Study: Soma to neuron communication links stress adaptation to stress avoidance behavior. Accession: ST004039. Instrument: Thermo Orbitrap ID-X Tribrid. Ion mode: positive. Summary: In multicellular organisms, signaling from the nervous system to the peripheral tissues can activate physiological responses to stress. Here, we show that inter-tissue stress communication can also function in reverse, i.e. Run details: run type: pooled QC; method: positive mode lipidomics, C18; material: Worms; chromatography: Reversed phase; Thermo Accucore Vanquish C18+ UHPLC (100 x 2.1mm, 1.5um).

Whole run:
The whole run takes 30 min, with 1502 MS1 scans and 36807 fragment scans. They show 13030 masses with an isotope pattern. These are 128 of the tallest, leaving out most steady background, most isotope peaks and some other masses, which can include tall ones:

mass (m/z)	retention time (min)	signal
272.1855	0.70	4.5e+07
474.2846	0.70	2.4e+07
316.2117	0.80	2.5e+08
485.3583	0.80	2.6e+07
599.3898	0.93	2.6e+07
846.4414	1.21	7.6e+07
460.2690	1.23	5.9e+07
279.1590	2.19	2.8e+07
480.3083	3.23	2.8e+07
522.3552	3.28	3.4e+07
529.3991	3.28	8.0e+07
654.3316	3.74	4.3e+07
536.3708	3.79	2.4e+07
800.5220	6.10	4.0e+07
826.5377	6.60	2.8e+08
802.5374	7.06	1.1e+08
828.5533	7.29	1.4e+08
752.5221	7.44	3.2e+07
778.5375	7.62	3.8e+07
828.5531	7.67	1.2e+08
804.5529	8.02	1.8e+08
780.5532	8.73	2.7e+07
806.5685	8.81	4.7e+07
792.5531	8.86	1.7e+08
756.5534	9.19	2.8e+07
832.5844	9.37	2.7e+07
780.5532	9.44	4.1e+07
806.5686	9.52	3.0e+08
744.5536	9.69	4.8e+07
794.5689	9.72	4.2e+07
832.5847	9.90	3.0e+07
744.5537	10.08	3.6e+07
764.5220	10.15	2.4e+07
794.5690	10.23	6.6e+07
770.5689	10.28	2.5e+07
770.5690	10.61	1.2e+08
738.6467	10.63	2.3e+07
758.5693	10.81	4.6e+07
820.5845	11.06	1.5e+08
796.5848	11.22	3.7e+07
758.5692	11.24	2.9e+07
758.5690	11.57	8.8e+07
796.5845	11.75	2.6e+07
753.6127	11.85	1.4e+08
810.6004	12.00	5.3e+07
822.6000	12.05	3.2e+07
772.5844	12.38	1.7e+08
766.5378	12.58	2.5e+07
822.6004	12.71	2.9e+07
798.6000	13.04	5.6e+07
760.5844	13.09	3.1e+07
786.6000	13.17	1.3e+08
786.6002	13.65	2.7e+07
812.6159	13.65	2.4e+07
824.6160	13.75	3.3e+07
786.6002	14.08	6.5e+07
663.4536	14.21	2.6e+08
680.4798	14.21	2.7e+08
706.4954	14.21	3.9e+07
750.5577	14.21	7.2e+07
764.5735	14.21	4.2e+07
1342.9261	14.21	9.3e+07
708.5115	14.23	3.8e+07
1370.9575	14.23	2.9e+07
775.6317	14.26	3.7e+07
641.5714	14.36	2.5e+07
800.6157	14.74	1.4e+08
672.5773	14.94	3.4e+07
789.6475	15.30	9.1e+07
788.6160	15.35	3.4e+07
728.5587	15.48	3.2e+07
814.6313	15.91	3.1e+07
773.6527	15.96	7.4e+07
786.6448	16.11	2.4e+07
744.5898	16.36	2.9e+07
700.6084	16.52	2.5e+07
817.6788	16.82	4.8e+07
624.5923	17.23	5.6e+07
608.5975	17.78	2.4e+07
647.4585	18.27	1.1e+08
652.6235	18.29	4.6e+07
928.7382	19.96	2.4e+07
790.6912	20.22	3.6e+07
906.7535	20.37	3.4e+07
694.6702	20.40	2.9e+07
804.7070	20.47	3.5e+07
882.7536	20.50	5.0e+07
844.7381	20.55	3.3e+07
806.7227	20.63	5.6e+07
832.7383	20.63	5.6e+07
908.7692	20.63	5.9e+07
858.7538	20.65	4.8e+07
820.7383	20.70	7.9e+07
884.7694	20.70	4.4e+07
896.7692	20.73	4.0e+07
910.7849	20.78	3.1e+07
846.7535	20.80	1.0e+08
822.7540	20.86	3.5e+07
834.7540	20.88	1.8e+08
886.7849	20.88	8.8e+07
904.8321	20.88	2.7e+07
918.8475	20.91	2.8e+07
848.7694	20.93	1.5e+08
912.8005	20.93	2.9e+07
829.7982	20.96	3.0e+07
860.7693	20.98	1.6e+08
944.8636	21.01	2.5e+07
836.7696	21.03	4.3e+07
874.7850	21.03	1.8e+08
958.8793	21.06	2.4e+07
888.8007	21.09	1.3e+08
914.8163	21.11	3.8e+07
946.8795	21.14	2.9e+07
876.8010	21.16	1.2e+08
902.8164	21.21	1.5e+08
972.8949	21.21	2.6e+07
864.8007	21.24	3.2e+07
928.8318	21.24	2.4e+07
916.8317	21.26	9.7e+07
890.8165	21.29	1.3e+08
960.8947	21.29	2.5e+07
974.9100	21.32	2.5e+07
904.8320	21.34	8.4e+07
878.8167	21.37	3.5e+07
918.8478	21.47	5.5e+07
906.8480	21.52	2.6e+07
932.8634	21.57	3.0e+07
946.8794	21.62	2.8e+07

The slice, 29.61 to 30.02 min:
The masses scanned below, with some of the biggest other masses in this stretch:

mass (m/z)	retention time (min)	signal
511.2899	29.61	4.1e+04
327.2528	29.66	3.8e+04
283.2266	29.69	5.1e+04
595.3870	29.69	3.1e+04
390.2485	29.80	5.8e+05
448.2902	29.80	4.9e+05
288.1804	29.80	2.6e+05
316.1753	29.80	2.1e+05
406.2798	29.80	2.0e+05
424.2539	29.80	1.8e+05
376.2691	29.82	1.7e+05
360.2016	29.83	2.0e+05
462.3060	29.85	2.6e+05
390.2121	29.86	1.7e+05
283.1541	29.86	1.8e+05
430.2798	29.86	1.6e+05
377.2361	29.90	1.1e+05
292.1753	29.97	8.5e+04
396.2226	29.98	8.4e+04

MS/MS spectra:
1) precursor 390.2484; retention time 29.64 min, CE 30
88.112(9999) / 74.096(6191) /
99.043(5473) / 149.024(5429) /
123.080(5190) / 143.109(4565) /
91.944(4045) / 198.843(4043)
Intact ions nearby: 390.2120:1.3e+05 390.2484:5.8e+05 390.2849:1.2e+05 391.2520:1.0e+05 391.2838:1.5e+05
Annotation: Ion formula probably C19H36NO7+.
Peaks:
- 74.096 = C4H12N+
- 88.112 = C5H14N+
- 99.043 = C5H7O2+
- 123.080 = C8H11O+
- 149.024 = C8H5O3+

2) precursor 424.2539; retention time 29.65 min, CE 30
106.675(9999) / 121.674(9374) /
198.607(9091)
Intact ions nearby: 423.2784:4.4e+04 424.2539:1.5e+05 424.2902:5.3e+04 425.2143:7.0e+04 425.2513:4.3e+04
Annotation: Ion formula probably C19H38NO9+. Another ion of the same compound would help confirm this. Some main peaks are unassigned, so the spectrum may be mixed.

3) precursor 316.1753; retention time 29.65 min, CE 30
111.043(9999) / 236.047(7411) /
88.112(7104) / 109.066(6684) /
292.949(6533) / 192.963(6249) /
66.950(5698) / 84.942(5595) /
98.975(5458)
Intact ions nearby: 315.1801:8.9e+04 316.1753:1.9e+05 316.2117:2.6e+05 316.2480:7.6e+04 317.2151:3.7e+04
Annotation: Ion formula probably C15H26NO6+. This scan alone may not settle the call. Some main peaks are unassigned, so the spectrum may be mixed. The spectrum may be mixed.

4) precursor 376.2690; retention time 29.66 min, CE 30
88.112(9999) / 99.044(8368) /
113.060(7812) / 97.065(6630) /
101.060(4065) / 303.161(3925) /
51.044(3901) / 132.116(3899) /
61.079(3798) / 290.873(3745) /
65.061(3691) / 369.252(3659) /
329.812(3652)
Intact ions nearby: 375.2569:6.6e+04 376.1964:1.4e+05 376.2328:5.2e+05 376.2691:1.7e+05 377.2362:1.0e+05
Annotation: Ion formula probably C19H38NO6+. This scan alone may not settle the call. The spectrum may be mixed.
Peaks:
- 88.112 = C5H14N+
- 97.065 = C6H9O+
- 99.044 = C5H7O2+
- 101.060 = C5H9O2+
- 113.060 = C6H9O2+

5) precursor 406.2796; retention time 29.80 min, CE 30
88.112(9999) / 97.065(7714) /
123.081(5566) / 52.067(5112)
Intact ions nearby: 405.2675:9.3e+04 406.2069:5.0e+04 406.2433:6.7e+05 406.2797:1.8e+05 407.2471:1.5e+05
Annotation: Ion formula probably C20H40NO7+. This scan alone may not settle the call. The spectrum may be mixed.
Peaks:
- 88.112 = C5H14N+
- 97.065 = C6H9O+

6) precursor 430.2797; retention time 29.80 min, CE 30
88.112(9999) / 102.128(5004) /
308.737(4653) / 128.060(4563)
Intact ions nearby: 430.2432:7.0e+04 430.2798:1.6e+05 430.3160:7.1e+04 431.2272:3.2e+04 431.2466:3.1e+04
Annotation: Ion formula probably C22H40NO7+. Another ion of the same compound would help confirm this. The spectrum may be mixed.
Peaks:
- 88.112 = C5H14N+
- 102.128 = C6H16N+

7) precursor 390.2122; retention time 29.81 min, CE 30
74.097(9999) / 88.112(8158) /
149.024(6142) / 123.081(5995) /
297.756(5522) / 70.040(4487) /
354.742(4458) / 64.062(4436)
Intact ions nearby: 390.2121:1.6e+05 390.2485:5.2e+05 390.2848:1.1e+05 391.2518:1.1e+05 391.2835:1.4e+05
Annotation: Ion formula probably C18H32NO8+. This scan alone may not settle the call. The spectrum may be mixed.
Peaks:
- 74.097 = C4H12N+
- 88.112 = C5H14N+
- 123.081 = C8H11O+

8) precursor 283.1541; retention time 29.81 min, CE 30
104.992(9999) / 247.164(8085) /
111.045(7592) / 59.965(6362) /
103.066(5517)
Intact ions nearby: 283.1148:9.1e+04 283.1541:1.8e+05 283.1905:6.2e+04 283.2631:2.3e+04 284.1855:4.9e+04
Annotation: Composition C15H23O5+; not identified further. Possibly formed in the source. Some main peaks are unassigned, so the spectrum may be mixed. The spectrum may be mixed.

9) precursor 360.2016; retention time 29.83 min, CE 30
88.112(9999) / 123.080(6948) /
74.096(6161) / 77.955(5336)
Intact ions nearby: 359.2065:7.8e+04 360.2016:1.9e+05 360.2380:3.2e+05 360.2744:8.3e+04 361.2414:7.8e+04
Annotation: Ion formula probably C17H30NO7+. This scan alone may not settle the call. The spectrum may be mixed.
Peaks:
- 74.096 = C4H12N+
- 88.112 = C5H14N+
- 123.080 = C8H11O+

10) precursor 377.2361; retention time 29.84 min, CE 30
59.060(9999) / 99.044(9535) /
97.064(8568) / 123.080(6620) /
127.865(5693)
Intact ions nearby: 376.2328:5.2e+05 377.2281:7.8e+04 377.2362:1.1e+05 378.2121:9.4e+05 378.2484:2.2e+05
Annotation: Ion formula probably C18H34NO7+. The selected precursor is its M+1 isotope peak. The spectrum may be mixed.

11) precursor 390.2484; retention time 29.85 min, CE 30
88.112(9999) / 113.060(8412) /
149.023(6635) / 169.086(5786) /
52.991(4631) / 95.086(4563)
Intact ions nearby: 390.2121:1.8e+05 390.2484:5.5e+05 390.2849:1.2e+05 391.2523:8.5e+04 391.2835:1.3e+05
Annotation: Ion formula probably C19H36NO7+. This scan alone may not settle the call.
Peaks:
- 88.112 = C5H14N+
- 95.086 = C7H11+
- 113.060 = C6H9O2+
- 149.023 = C8H5O3+
- 169.086 = C9H13O3+

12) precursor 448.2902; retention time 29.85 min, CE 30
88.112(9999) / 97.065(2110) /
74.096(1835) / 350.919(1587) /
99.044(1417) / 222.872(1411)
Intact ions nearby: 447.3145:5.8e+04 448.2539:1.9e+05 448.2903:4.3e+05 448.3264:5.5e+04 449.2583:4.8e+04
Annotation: Ion formula probably C22H42NO8+.
Peaks:
- 74.096 = C4H12N+
- 88.112 = C5H14N+
- 97.065 = C6H9O+
- 99.044 = C5H7O2+

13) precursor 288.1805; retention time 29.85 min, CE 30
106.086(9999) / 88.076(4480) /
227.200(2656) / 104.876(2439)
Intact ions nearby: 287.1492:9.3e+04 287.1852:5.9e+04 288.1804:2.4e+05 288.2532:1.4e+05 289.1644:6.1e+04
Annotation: Composition C14H26NO5+; not identified further. This scan alone may not settle the call. The spectrum may be mixed.
Peaks:
- 88.076 = C4H10NO+
- 106.086 = C4H12NO2+

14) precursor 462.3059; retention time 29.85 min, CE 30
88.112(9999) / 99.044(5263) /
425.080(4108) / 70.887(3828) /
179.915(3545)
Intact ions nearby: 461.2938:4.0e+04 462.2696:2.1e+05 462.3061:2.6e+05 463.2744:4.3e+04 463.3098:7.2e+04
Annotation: Ion formula probably C23H44NO8+. Another ion of the same compound would help confirm this.
Peaks:
- 88.112 = C5H14N+
- 99.044 = C5H7O2+

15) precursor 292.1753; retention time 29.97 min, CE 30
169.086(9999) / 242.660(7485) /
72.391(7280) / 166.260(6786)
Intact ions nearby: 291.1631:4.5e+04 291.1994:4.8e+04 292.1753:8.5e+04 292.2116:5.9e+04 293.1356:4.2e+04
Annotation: Ion formula probably C13H26NO6+. Another ion of the same compound would help confirm this. Some main peaks are unassigned, so the spectrum may be mixed. The spectrum may be mixed.

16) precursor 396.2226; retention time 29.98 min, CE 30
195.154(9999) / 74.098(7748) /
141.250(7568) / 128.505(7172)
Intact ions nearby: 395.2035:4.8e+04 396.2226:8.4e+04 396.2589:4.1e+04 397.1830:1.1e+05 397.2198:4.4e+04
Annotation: Ion formula probably C17H34NO9+. Another ion of the same compound would help confirm this. Some main peaks are unassigned, so the spectrum may be mixed.

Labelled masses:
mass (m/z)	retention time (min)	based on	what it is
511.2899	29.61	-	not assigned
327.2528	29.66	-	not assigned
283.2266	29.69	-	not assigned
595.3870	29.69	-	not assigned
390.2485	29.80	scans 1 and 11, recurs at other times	tentatively C19H36NO7+ (perhaps background, or a peak's tail)
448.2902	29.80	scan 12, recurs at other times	tentatively C22H42NO8+ (perhaps background, or a peak's tail)
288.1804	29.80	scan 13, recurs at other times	probably C14H26NO5+ (the spectrum may be mixed) (perhaps background, or a peak's tail)
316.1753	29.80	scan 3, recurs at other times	tentatively C15H26NO6+ (the spectrum may be mixed) (perhaps background, or a peak's tail)
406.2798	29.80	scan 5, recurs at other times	tentatively C20H40NO7+ (the spectrum may be mixed) (perhaps background, or a peak's tail)
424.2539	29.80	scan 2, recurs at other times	tentatively C19H38NO9+ (the spectrum may be mixed) (perhaps background, or a peak's tail)
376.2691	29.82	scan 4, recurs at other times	tentatively C19H38NO6+ (the spectrum may be mixed) (perhaps background, or a peak's tail)
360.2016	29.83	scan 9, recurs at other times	tentatively C17H30NO7+ (the spectrum may be mixed) (perhaps background, or a peak's tail)
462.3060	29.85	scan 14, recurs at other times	tentatively C23H44NO8+ (perhaps background, or a peak's tail)
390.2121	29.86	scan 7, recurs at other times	tentatively C18H32NO8+ (the spectrum may be mixed) (perhaps background, or a peak's tail)
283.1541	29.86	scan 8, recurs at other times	probably C15H23O5+ (the spectrum may be mixed) (perhaps background, or a peak's tail)
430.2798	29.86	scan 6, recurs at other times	tentatively C22H40NO7+ (the spectrum may be mixed) (perhaps background, or a peak's tail)
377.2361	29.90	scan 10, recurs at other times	perhaps an isotope peak of C18H34NO7+ (perhaps background, or a peak's tail)
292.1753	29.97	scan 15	tentatively C13H26NO6+ (the spectrum may be mixed)
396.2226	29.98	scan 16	tentatively C17H34NO9+ (the spectrum may be mixed)